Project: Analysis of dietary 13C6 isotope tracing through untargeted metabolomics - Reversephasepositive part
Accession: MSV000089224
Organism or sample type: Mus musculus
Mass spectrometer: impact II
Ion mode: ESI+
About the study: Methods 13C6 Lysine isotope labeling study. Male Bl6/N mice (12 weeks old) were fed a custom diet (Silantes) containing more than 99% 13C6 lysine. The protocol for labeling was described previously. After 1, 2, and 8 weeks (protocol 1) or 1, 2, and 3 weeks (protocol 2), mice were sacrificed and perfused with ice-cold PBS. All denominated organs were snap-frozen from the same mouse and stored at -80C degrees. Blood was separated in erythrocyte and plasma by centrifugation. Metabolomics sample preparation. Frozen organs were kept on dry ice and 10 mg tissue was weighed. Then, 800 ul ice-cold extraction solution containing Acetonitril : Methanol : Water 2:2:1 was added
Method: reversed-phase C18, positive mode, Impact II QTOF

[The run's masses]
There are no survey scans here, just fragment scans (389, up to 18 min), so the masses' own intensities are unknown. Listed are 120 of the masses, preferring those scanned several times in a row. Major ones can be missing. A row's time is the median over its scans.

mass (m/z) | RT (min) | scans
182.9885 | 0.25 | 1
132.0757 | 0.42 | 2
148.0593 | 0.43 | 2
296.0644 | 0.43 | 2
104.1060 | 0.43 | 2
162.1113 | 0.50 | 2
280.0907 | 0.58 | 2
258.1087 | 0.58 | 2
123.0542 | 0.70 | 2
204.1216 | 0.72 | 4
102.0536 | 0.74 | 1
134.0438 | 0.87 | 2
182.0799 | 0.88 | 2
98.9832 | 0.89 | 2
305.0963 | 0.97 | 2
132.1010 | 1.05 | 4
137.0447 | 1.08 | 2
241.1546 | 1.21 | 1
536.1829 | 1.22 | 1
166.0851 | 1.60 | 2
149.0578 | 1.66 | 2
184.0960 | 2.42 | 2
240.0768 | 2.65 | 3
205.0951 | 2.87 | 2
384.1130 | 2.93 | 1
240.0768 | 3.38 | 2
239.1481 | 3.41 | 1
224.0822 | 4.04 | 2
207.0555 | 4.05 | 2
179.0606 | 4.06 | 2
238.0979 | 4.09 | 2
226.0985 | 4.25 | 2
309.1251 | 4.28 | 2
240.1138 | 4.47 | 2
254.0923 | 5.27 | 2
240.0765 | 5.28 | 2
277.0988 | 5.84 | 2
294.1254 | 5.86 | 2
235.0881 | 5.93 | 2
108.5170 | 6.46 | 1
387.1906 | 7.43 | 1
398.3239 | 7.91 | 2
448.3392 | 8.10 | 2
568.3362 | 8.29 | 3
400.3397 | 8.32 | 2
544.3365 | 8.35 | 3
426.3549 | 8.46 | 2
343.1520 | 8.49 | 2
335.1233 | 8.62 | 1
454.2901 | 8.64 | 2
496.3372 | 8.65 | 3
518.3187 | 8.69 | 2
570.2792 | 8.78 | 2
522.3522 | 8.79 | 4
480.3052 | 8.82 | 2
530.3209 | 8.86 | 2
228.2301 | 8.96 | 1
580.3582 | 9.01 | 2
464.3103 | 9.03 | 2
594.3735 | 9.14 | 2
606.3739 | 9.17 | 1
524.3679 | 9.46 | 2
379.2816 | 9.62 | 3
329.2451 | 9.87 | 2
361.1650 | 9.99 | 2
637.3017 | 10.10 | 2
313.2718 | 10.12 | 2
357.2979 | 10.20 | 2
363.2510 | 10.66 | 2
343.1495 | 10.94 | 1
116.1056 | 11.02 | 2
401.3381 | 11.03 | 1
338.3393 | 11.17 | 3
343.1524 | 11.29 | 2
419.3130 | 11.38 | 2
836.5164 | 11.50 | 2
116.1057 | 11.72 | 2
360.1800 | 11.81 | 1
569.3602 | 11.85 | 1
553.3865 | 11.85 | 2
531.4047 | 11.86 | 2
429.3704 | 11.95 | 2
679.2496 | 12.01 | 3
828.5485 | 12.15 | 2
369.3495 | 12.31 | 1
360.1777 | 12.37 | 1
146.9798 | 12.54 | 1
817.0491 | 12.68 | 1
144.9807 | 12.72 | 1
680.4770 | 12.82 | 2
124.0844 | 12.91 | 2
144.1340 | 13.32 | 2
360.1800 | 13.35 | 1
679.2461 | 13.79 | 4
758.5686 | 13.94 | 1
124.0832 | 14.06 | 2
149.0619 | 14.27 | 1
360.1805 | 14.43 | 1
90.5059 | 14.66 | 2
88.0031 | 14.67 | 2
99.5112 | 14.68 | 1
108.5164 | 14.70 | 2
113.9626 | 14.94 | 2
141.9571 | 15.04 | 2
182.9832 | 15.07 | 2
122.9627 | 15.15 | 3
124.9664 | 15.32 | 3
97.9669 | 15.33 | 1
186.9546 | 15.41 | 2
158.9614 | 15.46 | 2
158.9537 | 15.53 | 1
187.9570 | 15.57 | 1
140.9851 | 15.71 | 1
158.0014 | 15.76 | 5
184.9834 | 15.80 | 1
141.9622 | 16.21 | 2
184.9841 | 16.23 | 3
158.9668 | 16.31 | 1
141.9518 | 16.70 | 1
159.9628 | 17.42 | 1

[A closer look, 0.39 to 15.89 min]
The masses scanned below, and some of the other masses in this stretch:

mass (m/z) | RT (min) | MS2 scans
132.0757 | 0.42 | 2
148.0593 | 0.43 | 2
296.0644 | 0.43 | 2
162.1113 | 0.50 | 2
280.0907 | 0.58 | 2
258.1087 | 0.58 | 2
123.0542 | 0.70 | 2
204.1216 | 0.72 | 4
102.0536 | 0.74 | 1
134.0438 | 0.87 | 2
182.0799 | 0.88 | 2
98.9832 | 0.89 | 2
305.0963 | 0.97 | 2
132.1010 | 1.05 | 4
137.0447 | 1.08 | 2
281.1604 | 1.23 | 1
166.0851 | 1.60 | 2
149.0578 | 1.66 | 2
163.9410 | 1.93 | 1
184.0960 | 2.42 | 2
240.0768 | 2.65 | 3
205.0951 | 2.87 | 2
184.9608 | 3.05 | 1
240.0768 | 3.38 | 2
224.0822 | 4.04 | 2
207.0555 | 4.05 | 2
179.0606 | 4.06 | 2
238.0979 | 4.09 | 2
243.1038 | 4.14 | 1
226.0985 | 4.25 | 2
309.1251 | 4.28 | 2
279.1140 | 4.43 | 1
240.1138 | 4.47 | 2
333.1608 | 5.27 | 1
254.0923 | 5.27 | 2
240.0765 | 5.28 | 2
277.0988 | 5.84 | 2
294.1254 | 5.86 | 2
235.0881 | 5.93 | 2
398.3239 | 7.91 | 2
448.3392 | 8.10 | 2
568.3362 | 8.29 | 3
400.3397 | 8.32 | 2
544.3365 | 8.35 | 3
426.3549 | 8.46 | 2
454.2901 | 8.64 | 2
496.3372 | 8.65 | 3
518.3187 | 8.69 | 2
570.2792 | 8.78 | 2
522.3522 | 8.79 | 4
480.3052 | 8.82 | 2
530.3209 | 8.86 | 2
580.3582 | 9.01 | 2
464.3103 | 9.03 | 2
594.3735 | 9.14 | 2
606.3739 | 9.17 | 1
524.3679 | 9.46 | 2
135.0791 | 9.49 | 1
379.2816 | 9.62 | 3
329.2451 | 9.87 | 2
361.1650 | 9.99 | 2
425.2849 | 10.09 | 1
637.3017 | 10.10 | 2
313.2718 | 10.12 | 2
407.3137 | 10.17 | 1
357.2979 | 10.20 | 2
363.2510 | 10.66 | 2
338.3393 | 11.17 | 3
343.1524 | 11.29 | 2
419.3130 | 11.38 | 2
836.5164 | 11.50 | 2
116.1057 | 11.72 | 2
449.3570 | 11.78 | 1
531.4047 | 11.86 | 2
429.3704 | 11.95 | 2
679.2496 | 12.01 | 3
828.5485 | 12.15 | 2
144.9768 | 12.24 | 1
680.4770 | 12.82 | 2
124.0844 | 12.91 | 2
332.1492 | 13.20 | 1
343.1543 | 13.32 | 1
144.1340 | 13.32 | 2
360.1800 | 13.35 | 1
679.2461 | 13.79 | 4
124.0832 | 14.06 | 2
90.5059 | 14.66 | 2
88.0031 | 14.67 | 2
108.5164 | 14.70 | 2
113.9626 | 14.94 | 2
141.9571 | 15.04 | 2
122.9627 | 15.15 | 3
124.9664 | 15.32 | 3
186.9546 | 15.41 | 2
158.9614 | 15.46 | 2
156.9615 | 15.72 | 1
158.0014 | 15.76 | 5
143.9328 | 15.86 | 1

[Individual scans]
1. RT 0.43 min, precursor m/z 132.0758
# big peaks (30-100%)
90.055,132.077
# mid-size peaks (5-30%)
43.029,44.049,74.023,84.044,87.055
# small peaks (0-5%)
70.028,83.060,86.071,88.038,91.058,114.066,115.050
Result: Level 2: Creatine | C4H9N3O2 | [M+H]+ | CN(CC(=O)O)C(=N)N. Class: Organic acids and derivatives > Carboxylic acids and derivatives.
Peaks: 44.049 = C2H6N+ loss of C2H4N2O2; 87.055 = C3H7N2O+ loss of CH3NO; 90.055 = C3H8NO2+ loss of CH2N2; 114.066 = C4H8N3O+ loss of H2O; 115.050 = C4H7N2O2+ loss of NH3; 132.077 = C4H10N3O2+ precursor

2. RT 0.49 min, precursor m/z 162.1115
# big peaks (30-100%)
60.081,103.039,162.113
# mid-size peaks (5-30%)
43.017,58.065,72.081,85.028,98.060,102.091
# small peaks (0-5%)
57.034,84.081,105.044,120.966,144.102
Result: Composition C7H16NO3+; not identified further.
Peaks: 43.017 = C2H3O+; 58.065 = C3H8N+; 60.081 = C3H10N+; 72.081 = C4H10N+ loss of C3H6O3; 84.081 = C5H10N+ loss of C2H6O3; 85.028 = C4H5O2+; 98.060 = C5H8NO+; 102.091 = C5H12NO+ loss of C2H4O2; 103.039 = C4H7O3+ loss of C3H9N; 162.113 = C7H16NO3+ precursor

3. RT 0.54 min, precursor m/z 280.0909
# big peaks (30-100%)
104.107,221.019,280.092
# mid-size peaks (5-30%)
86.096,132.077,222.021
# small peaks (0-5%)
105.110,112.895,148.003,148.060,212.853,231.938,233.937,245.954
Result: [M+Na]+ of C8H20NO6P: Glycero-3-phosphocholine, C[N+](C)(C)CCOP(=O)([O-])OCC(O)CO. Likely class: Glycerophospholipids.
Ranked candidates for C8H20NO6P [M+Na]+: 0.95 Glycero-3-phosphocholine, C[N+](C)(C)CCOP(=O)([O-])OCC(O)CO; 0.05 not listed
Peaks: 86.096 = C5H12N+; 104.107 = C5H14NO+ choline; 221.019 = C5H11NaO6P+ (*CCOP(=O)([O-])OCC(O)CO); 280.092 = C8H20NNaO6P+ precursor

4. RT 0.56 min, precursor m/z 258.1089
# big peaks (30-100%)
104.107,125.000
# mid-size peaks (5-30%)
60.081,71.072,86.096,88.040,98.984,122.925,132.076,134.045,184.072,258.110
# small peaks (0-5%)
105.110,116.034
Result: Appears at about the same time as scan 3, and the two masses fit one molecule, C8H20NO6P, as [M+Na]+ there and [M+H]+ here. [M+H]+ of C8H20NO6P. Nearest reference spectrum Glycero-3-phosphocholine, C[N+](C)(C)CCOP(=O)([O-])OCC(O)CO; the fit is partial, so an isomer is as likely. Compound class: Lipids and lipid-like molecules / Glycerophospholipids.
Peaks: 60.081 = C3H10N+; 86.096 = C5H12N+; 98.984 = H4O4P+; 104.107 = C5H14NO+; 125.000 = C2H6O4P+; 184.072 = C5H15NO4P+ loss of C3H6O2; 258.110 = C8H21NO6P+ precursor

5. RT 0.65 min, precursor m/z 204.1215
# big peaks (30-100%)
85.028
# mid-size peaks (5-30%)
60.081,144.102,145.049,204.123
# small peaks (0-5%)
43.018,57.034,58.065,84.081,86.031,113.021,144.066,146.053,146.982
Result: [M+H]+ of Acetylcarnitine (C9H17NO4); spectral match. CC(=O)OC(CC(=O)[O-])C[N+](C)(C)C. Belongs to Fatty Acyls.
Peaks: 43.018 = C2H3O+; 57.034 = C3H5O+; 58.065 = C3H8N+ dimethyliminium; 60.081 = C3H10N+ protonated trimethylamine; 84.081 = C5H10N+; 85.028 = C4H5O2+ acylcarnitine marker; 144.102 = C7H14NO2+ loss of C2H4O2; 145.049 = C6H9O4+ loss of C3H9N; 204.123 = C9H18NO4+ precursor

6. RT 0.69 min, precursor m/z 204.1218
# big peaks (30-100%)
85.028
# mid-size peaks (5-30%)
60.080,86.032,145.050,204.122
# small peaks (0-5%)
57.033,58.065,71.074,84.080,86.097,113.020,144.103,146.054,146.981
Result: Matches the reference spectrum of Acetylcarnitine. Formula C9H18NO4, ion [M]+, structure C[N+](C)(C)CC(CC(=O)O)OC(C)=O. Isomers are not excluded. Compound class: Lipids and lipid-like molecules / Fatty Acyls.
Peaks: 60.080 = C3H10N+ protonated trimethylamine; 85.028 = C4H5O2+ acylcarnitine marker; 204.122 = C9H18NO4+ precursor

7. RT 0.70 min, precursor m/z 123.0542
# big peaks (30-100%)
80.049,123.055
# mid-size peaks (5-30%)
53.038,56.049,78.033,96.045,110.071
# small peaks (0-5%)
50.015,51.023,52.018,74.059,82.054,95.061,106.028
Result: Level 3: C6H6N2O | [M+H]+ | Nicotinamide or isomer | NC(=O)c1cccnc1. Belongs to Organoheterocyclic compounds > Pyridines and derivatives.
Peaks: 51.023 = C4H3+ loss of C2H4N2O; 52.018 = C3H2N+ loss of C3H5NO; 53.038 = C4H5+ loss of C2H2N2O; 78.033 = C5H4N+ loss of CH3NO; 80.049 = C5H6N+ loss of HNCO; 96.045 = C5H6NO+ loss of HCN; 106.028 = C6H4NO+ loss of NH3; 123.055 = C6H7N2O+ precursor

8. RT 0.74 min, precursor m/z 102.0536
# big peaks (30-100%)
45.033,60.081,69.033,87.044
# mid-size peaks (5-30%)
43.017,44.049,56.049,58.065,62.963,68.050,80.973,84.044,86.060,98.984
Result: Precursor loses CO2 to 58.065. By mass alone: 87.044 C4H7O2+, 86.060 C4H8NO+, 84.044 C4H6NO+, 69.033 C4H5O+, 68.050 C4H6N+, 58.065 C3H8N+, 56.049 C3H6N+, 45.033 C2H5O+, 44.049 C2H6N+, 43.017 C2H3O+.

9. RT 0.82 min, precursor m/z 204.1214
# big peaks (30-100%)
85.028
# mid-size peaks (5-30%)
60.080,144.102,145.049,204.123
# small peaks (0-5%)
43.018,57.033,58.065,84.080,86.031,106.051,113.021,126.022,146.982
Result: Putatively Acetylcarnitine (C9H17NO4, [M+H]+): CC(=O)OC(CC(=O)[O-])C[N+](C)(C)C Shorthand CAR 2:0. Regioisomers cannot be ruled out by MS2. Compound class: Lipids and lipid-like molecules / Fatty Acyls.
Peaks: 43.018 = C2H3O+; 57.033 = C3H5O+; 58.065 = C3H8N+ dimethyliminium; 60.080 = C3H10N+ protonated trimethylamine; 84.080 = C5H10N+; 85.028 = C4H5O2+ acylcarnitine marker; 144.102 = C7H14NO2+ loss of C2H4O2; 145.049 = C6H9O4+ loss of C3H9N; 204.123 = C9H18NO4+ precursor

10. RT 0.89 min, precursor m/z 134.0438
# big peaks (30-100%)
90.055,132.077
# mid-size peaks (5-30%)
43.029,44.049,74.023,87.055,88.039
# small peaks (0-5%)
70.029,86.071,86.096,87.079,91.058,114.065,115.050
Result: Likely formula C4H7NO4 ([M+H]+, ion C4H8NO4+). Likely class: Carboxylic acids and derivatives.
Ranked candidates for C4H7NO4 [M+H]+: 0.13 2-(carboxyamino)propanoic acid, CC(NC(=O)O)C(=O)O; 0.06 Aspartic acid, NC(CC(=O)O)C(=O)O; 0.04 2-[carboxy(methyl)amino]acetic acid, CN(CC(=O)O)C(=O)O; 0.77 not listed
Peaks: 44.049 = C2H6N+ loss of C2H2O4; 74.023 = C2H4NO2+ loss of C2H4O2; 88.039 = C3H6NO2+ loss of CH2O2; 90.055 = C3H8NO2+ loss of CO2

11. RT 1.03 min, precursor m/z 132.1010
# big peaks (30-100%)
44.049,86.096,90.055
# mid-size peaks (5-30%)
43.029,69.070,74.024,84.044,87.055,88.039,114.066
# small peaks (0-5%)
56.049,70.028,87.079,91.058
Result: Likely formula C6H13NO2 ([M+H]+, ion C6H14NO2+). Likely class: Carboxylic acids and derivatives.
Ranked candidates for C6H13NO2 [M+H]+: 0.05 2-(propan-2-ylamino)propanoic acid, CC(C)NC(C)C(=O)O; 0.05 Leucine, CC(C)CC(N)C(=O)O; 0.90 not listed
Peaks: 44.049 = C2H6N+ loss of C4H8O2; 56.049 = C3H6N+ loss of C3H8O2; 69.070 = C5H9+ loss of CH5NO2; 74.024 = C2H4NO2+ loss of C4H10; 84.044 = C4H6NO+; 86.096 = C5H12N+ loss of CH2O2; 88.039 = C3H6NO2+ loss of C3H8; 90.055 = C3H8NO2+ loss of C3H6

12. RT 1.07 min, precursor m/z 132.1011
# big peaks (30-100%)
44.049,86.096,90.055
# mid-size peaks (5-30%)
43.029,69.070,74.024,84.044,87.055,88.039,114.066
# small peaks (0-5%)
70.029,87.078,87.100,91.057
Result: Likely formula C6H13NO2 ([M+H]+, ion C6H14NO2+). Likely class: Carboxylic acids and derivatives.
Ranked candidates for C6H13NO2 [M+H]+: 0.05 2-(propan-2-ylamino)propanoic acid, CC(C)NC(C)C(=O)O; 0.05 Leucine, CC(C)CC(N)C(=O)O; 0.90 not listed
Peaks: 44.049 = C2H6N+ loss of C4H8O2; 69.070 = C5H9+ loss of CH5NO2; 70.029 = C3H4NO+; 74.024 = C2H4NO2+ loss of C4H10; 84.044 = C4H6NO+; 86.096 = C5H12N+ loss of CH2O2; 88.039 = C3H6NO2+ loss of C3H8; 90.055 = C3H8NO2+ loss of C3H6

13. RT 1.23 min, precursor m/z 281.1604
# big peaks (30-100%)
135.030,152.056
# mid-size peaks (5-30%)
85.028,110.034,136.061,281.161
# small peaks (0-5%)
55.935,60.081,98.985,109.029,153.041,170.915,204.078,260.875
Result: By mass alone: 110.034 C4H4N3O+.

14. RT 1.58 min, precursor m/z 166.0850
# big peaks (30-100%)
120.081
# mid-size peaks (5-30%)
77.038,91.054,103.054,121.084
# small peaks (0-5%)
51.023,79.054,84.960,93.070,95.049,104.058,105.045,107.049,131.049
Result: [M+H]+ of C9H11NO2: Phenylalanine, NC(Cc1ccccc1)C(=O)O. Likely class: Carboxylic acids and derivatives.
Ranked candidates for C9H11NO2 [M+H]+: 0.94 Phenylalanine, NC(Cc1ccccc1)C(=O)O; 0.06 not listed
Peaks: 77.038 = C6H5+ phenyl; 91.054 = C7H7+ benzyl/tropylium; 103.054 = C8H7+ loss of CH5NO2; 120.081 = C8H10N+ phenylalanine immonium

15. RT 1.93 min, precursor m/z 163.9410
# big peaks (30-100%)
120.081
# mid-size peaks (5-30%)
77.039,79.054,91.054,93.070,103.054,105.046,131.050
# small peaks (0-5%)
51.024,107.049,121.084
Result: Not annotated.

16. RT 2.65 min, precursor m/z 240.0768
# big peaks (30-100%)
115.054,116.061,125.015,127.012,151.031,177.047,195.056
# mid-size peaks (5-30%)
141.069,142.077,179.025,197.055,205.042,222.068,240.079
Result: Likely formula C12H14ClNO2 ([M+H]+, ion C12H15ClNO2+). Likely class: Benzene and substituted derivatives.
Ranked candidates for C12H14ClNO2 [M+H]+: 0.50 Hydroxynorketamine, NC1(c2ccccc2Cl)CCCC(O)C1=O; 0.03 2-amino-2-(2-chlorophenyl)-5-hydroxycyclohexan-1-one, NC1(c2ccccc2Cl)CCC(O)CC1=O; 0.47 not listed
Peaks: 115.054 = C9H7+; 116.061 = C9H8+•; 125.015 = C7H6Cl+; 141.069 = C11H9+; 142.077 = C11H10+•; 151.031 = C9H8Cl+ loss of C3H7NO2; 179.025 = C10H8ClO+ loss of C2H7NO; 195.056 = C11H12ClO+ loss of CH3NO; 205.042 = C12H10ClO+ loss of H2O + NH3; 222.068 = C12H13ClNO+ loss of H2O; 240.079 = C12H15ClNO2+ precursor

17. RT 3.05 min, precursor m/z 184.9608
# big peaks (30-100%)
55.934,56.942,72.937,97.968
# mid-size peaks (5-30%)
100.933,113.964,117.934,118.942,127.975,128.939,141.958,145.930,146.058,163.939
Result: Likely inorganic or metal-containing ion.

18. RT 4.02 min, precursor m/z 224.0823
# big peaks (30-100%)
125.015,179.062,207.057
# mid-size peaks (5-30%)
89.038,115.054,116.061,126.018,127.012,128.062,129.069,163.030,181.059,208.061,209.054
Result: Composition C12H15ClNO+; not identified further. Likely class: Benzene and substituted derivatives.
Peaks: 89.038 = C7H5+; 115.054 = C9H7+; 125.015 = C7H6Cl+ loss of C5H9NO; 129.069 = C10H9+ loss of C2H6ClNO; 163.030 = C10H8Cl+ loss of C2H7NO; 179.062 = C11H12Cl+ loss of CH3NO; 207.057 = C12H12ClO+ loss of NH3

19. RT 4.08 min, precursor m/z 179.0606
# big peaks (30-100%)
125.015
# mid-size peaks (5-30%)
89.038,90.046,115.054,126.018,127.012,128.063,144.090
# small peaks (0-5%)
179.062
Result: Composition C11H12Cl+; not identified further. Likely class: Benzene and substituted derivatives. May be an in-source fragment.
Peaks: 89.038 = C7H5+ loss of C4H7Cl; 115.054 = C9H7+ loss of C2H5Cl; 125.015 = C7H6Cl+ loss of C4H6; 179.062 = C11H12Cl+ precursor

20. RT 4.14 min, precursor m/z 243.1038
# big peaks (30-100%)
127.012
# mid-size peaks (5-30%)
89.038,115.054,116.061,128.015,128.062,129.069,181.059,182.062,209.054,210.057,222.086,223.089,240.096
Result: No annotation.

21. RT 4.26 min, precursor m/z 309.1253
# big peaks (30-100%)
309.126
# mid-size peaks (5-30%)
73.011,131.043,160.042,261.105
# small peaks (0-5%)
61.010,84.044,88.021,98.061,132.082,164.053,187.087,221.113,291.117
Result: Tentative composition C15H21N2O3S+.
Peaks: 61.010 = C2H5S+; 73.011 = C3H5S+; 84.044 = C4H6NO+; 88.021 = C3H6NS+; 98.061 = C5H8NO+; 160.042 = C6H10NO2S+; 164.053 = C9H10NS+; 187.087 = C11H11N2O+; 261.105 = C14H17N2OS+ loss of CH4O2; 309.126 = C15H21N2O3S+ precursor

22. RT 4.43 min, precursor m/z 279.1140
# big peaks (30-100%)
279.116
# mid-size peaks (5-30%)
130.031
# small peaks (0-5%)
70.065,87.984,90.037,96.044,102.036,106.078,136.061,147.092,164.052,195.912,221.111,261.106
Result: By mass alone: 70.065 C4H8N+.

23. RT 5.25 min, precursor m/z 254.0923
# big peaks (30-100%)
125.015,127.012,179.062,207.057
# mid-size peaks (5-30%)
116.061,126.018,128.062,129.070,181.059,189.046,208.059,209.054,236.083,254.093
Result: Composition C13H17ClNO2+; not identified further. Likely class: Benzene and substituted derivatives.
Peaks: 125.015 = C7H6Cl+; 129.070 = C10H9+; 179.062 = C11H12Cl+ loss of C2H5NO2; 189.046 = C12H10Cl+; 207.057 = C12H12ClO+ loss of CH5NO; 236.083 = C13H15ClNO+ loss of H2O; 254.093 = C13H17ClNO2+ precursor

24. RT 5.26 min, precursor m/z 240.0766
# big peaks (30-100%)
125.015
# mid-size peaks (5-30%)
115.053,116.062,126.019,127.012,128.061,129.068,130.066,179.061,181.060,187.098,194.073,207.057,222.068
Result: Likely formula C12H14ClNO2 ([M+H]+, ion C12H15ClNO2+). Likely class: Benzene and substituted derivatives.
Ranked candidates for C12H14ClNO2 [M+H]+: 0.17 O=C1CCCCC1(NO)c1ccccc1Cl (in silico); 0.06 1-(2-chlorophenyl)-N-hydroxycyclopentane-1-carboxamide, O=C(NO)C1(c2ccccc2Cl)CCCC1; 0.05 Hydroxynorketamine, NC1(c2ccccc2Cl)CCCC(O)C1=O; 0.72 not listed
Peaks: 115.053 = C9H7+; 116.062 = C9H8+•; 125.015 = C7H6Cl+; 179.061 = C11H12Cl+ loss of CH3NO2; 194.073 = C11H13ClN+ loss of CH2O2; 222.068 = C12H13ClNO+ loss of H2O

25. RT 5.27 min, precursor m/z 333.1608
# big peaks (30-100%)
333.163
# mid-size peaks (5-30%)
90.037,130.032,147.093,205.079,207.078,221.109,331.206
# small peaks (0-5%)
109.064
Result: Formula candidates: C18H25N2O2S+ 0.52. The first would be C18H24N2O2S as [M+H]+. Assuming C18H25N2O2S+: peaks explained: 221.109 C12H17N2S+, 205.079 C11H13N2S+, 130.032 C5H8NOS+, 109.064 C7H9O+, 90.037 C3H8NS+.

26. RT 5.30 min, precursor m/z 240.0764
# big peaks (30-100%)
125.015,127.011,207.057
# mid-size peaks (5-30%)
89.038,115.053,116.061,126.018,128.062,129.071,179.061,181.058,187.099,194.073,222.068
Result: Likely formula C12H14ClNO2 ([M+H]+, ion C12H15ClNO2+).
Ranked candidates for C12H14ClNO2 [M+H]+: 0.19 O=C1CCCCC1(NO)c1ccccc1Cl (in silico); 0.81 not listed
Peaks: 89.038 = C7H5+; 115.053 = C9H7+; 116.061 = C9H8+•; 125.015 = C7H6Cl+; 128.062 = C10H8+•; 179.061 = C11H12Cl+ loss of CH3NO2; 194.073 = C11H13ClN+ loss of CH2O2; 222.068 = C12H13ClNO+ loss of H2O

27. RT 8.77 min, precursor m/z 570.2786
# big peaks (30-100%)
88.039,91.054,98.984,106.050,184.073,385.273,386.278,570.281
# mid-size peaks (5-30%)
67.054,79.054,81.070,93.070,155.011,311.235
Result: Tentatively the lipid LPS 22:6 (C28H44NO9P, [M+H]+).
Peaks: 67.054 = C5H7+; 79.054 = C6H7+; 81.070 = C6H9+; 88.039 = C3H6NO2+; 91.054 = C7H7+; 93.070 = C7H9+; 98.984 = H4O4P+; 106.050 = C3H8NO3+; 184.073 = C5H15NO4P+; 385.273 = C25H37O3+; 570.281 = C28H45NO9P+ precursor

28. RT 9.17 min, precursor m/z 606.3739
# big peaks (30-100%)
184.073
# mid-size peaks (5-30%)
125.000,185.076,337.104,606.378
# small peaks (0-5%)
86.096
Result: Tentatively the lipid PC 22:2;O (C30H56NO9P, [M+H]+).
Peaks: 86.096 = C5H12N+; 125.000 = C2H6O4P+; 184.073 = C5H15NO4P+; 337.104 = C13H22O8P+; 606.378 = C30H57NO9P+ precursor

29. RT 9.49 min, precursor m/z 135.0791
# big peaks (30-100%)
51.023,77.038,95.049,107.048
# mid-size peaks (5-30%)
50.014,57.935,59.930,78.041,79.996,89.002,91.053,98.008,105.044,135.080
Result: Tentative composition C9H11O+. The call may need more than this one scan.
Peaks: 50.014 = C4H2+•; 51.023 = C4H3+ loss of C5H8O; 77.038 = C6H5+ loss of C3H6O; 95.049 = C6H7O+ loss of C3H4; 107.048 = C7H7O+ loss of C2H4; 135.080 = C9H11O+ precursor

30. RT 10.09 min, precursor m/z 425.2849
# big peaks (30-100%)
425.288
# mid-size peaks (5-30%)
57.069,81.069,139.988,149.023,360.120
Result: Composition C22H42NaO6+; not identified further. This ion alone may not settle the call.

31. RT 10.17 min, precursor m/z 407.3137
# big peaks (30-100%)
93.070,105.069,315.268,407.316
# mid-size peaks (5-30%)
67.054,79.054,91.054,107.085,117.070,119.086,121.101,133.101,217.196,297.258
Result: Likely formula C25H42O4 ([M+H]+, ion C25H43O4+).
Peaks: 67.054 = C5H7+; 79.054 = C6H7+; 91.054 = C7H7+; 93.070 = C7H9+; 105.069 = C8H9+; 107.085 = C8H11+; 117.070 = C9H9+; 119.086 = C9H11+; 121.101 = C9H13+; 133.101 = C10H13+; 297.258 = C22H33+; 315.268 = C22H35O+ loss of C3H8O3; 407.316 = C25H43O4+ precursor

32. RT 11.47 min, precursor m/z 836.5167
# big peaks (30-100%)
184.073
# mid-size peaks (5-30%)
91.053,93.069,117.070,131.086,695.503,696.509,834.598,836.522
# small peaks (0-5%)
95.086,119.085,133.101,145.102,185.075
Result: Tentative composition C49H75NO8P+. Likely class: Glycerophospholipids.
Peaks: 91.053 = C7H7+; 93.069 = C7H9+; 117.070 = C9H9+; 131.086 = C10H11+; 184.073 = C5H15NO4P+; 695.503 = C47H67O4+; 836.522 = C49H75NO8P+ precursor

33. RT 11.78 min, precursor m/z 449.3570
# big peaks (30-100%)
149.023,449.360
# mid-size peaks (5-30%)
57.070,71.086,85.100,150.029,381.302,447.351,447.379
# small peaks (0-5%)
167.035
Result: By mass alone: 71.086 C5H11+, 57.070 C4H9+.

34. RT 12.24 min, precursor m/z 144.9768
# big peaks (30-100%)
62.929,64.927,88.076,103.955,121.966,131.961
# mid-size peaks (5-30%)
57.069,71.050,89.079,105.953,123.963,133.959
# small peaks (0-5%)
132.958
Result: Likely inorganic or metal-containing ion.

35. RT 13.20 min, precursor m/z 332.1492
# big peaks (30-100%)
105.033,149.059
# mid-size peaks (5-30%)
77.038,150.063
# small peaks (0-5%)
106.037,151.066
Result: Likely Diethylene glycol dibenzoate, O=C(OCCOCCOC(=O)c1ccccc1)c1ccccc1 or a close isomer (C18H18O5, [M+NH4]+). Likely class: Benzene and substituted derivatives.
Ranked candidates for C18H18O5 [M+NH4]+: 0.48 Diethylene glycol dibenzoate, O=C(OCCOCCOC(=O)c1ccccc1)c1ccccc1; 0.52 not listed
Peaks: 77.038 = C6H5+; 105.033 = C7H5O+; 149.059 = C9H9O2+

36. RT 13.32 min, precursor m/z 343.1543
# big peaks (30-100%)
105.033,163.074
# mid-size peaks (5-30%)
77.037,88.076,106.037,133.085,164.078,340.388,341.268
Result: Likely Di(propylene glycol) dibenzoate, CC(COCC(C)OC(=O)c1ccccc1)OC(=O)c1ccccc1 or a close isomer (C20H22O5, [M+H]+). Likely class: Benzene and substituted derivatives.
Ranked candidates for C20H22O5 [M+H]+: 0.30 Di(propylene glycol) dibenzoate, CC(COCC(C)OC(=O)c1ccccc1)OC(=O)c1ccccc1; 0.11 2-(2-benzoyloxypropoxy)propyl benzoate, CC(COC(=O)c1ccccc1)OCC(C)OC(=O)c1ccccc1; 0.10 3-(3-benzoyloxypropoxy)propyl benzoate, O=C(OCCCOCCCOC(=O)c1ccccc1)c1ccccc1; 0.09 2-(1-benzoyloxypropan-2-yloxy)propyl benzoate, CC(COC(=O)c1ccccc1)OC(C)COC(=O)c1ccccc1; 0.40 not listed
Peaks: 77.037 = C6H5+; 105.033 = C7H5O+; 163.074 = C10H11O2+

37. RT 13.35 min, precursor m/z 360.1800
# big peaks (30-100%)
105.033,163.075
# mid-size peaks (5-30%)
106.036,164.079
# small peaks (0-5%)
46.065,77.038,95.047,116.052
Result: Comes out with scan 36, and together they fit one molecule, C20H22O5, as [M+H]+ there and [M+NH4]+ here. Likely Di(propylene glycol) dibenzoate, CC(COCC(C)OC(=O)c1ccccc1)OC(=O)c1ccccc1 or a close isomer (C20H22O5, [M+NH4]+). Likely class: Benzene and substituted derivatives.
Ranked candidates for C20H22O5 [M+NH4]+: 0.31 Di(propylene glycol) dibenzoate, CC(COCC(C)OC(=O)c1ccccc1)OC(=O)c1ccccc1; 0.14 2-(2-benzoyloxypropoxy)propyl benzoate, CC(COC(=O)c1ccccc1)OCC(C)OC(=O)c1ccccc1; 0.06 2-(1-benzoyloxypropan-2-yloxy)propyl benzoate, CC(COC(=O)c1ccccc1)OC(C)COC(=O)c1ccccc1; 0.04 3-(3-benzoyloxypropoxy)propyl benzoate, O=C(OCCCOCCCOC(=O)c1ccccc1)c1ccccc1; 0.45 not listed
Peaks: 77.038 = C6H5+; 105.033 = C7H5O+; 163.075 = C10H11O2+

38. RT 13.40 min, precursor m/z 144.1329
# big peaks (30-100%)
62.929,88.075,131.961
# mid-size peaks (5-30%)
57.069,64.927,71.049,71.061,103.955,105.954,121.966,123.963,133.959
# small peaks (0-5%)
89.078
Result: No confident match or formula.

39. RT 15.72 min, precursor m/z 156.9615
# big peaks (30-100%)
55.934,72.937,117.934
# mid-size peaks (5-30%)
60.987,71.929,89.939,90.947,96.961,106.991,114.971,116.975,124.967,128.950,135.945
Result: Likely inorganic or metal-containing ion.

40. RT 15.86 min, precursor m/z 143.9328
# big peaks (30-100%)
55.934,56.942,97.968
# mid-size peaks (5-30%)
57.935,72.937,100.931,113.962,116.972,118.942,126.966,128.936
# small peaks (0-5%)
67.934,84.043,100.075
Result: Likely inorganic or metal-containing ion.

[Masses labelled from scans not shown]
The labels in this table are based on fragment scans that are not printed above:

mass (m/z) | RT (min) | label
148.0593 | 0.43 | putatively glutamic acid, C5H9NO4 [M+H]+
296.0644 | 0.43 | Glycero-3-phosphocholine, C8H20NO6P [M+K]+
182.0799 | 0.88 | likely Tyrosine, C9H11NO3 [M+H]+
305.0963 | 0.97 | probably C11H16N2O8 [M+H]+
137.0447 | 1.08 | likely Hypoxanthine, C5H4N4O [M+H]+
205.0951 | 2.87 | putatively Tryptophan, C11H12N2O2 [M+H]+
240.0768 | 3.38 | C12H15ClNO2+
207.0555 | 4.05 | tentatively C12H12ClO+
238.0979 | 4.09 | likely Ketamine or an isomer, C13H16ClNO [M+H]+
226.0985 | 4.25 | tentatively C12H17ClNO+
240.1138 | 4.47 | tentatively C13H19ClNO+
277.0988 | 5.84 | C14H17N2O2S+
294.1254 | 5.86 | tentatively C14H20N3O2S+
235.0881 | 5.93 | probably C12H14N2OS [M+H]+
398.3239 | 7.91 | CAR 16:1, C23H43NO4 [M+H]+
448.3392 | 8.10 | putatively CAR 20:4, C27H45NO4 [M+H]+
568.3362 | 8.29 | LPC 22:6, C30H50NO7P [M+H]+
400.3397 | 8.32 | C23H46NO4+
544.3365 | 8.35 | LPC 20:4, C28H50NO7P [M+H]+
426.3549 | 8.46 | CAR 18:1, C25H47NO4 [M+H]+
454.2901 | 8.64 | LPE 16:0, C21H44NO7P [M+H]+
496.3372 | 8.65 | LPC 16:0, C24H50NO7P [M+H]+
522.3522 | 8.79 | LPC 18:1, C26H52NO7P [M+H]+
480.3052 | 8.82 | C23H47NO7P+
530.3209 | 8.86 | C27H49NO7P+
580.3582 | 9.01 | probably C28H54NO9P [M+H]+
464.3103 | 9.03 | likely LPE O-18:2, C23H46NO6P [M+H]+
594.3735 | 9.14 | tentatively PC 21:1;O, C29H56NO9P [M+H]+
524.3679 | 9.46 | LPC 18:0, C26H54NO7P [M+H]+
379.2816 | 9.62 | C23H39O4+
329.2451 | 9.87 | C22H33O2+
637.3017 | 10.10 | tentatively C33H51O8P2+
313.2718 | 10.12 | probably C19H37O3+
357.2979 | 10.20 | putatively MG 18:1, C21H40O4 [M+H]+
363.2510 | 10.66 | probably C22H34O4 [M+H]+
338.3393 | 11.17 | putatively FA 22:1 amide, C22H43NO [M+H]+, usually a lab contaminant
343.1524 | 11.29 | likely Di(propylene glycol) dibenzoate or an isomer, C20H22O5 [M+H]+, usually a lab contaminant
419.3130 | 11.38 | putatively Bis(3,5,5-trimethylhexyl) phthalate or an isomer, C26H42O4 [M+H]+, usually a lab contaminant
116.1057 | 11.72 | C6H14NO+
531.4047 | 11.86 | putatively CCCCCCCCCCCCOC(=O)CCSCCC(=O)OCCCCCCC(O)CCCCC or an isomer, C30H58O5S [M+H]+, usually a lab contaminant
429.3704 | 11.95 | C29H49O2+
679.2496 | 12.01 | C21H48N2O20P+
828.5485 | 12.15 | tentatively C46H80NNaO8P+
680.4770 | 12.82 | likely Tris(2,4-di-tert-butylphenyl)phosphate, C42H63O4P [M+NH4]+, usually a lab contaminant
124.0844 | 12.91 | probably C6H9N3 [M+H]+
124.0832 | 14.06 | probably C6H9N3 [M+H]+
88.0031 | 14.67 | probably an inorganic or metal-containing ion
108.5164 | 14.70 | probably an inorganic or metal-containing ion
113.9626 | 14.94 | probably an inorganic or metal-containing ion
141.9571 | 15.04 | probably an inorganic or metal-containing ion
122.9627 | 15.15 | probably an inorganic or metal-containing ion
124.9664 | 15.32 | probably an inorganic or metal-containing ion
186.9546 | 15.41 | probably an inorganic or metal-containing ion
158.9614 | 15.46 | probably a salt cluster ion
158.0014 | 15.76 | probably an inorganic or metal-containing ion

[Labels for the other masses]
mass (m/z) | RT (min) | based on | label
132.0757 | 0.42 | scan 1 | putatively Creatine, C4H9N3O2 [M+H]+
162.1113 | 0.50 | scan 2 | C7H16NO3+
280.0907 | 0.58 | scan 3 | Glycero-3-phosphocholine, C8H20NO6P [M+Na]+
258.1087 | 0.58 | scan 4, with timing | probably [M+H]+ of the molecule that gives 280.0907 (Glycero-3-phosphocholine)
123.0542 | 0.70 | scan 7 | tentatively Nicotinamide or an isomer, C6H6N2O [M+H]+
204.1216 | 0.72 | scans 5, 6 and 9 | putatively Acetylcarnitine, C9H17NO4 [M+H]+
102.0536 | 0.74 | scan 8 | unlabelled
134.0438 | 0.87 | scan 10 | probably C4H7NO4 [M+H]+
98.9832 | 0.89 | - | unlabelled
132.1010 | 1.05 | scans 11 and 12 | probably C6H13NO2 [M+H]+
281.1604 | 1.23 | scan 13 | unlabelled
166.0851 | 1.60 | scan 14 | Phenylalanine, C9H11NO2 [M+H]+
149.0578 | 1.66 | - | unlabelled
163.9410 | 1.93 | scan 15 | unlabelled
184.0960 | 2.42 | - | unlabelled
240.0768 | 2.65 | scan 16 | probably C12H14ClNO2 [M+H]+
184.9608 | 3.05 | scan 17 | probably an inorganic or metal-containing ion
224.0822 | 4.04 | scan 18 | C12H15ClNO+
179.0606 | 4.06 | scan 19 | C11H12Cl+
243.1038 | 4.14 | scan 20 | unlabelled
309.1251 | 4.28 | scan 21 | tentatively C15H21N2O3S+
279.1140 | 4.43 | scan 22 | unlabelled
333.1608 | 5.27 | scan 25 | unlabelled
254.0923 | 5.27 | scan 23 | C13H17ClNO2+
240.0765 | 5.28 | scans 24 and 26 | probably C12H14ClNO2 [M+H]+
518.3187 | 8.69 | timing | probably [M+Na]+ of the molecule that gives 496.3372 (LPC 16:0)
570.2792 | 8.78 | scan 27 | tentatively LPS 22:6, C28H44NO9P [M+H]+
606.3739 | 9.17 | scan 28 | tentatively PC 22:2;O, C30H56NO9P [M+H]+
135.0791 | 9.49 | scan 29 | tentatively C9H11O+
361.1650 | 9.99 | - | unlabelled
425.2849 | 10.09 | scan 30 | probably C22H42NaO6+
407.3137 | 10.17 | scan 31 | probably C25H42O4 [M+H]+
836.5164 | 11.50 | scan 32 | tentatively C49H75NO8P+
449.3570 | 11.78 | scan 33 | unlabelled
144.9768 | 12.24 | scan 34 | probably an inorganic or metal-containing ion
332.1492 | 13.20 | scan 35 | likely Diethylene glycol dibenzoate or an isomer, C18H18O5 [M+NH4]+, usually a lab contaminant
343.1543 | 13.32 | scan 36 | likely Di(propylene glycol) dibenzoate or an isomer, C20H22O5 [M+H]+, usually a lab contaminant
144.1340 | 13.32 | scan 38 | unlabelled
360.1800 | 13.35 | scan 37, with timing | probably [M+NH4]+ of the molecule that gives 343.1543 (likely Di(propylene glycol) dibenzoate or an isomer), usually a lab contaminant
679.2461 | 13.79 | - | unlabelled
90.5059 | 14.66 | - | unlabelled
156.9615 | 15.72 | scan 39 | probably an inorganic or metal-containing ion
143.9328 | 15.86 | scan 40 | probably an inorganic or metal-containing ion

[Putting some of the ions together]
- At 0.58 min, 2 masses probably come from one molecule, Glycero-3-phosphocholine (C8H20NO6P): 280.0907 [M+Na]+ and 258.1087 [M+H]+.
- At 8.65 min, 2 masses probably come from one molecule, LPC 16:0 (C24H50NO7P): 496.3372 [M+H]+ and 518.3187 [M+Na]+.
- At 13.32 min, 2 masses probably come from one molecule, likely Di(propylene glycol) dibenzoate or an isomer (C20H22O5), usually a lab contaminant: 343.1543 [M+H]+ and 360.1800 [M+NH4]+.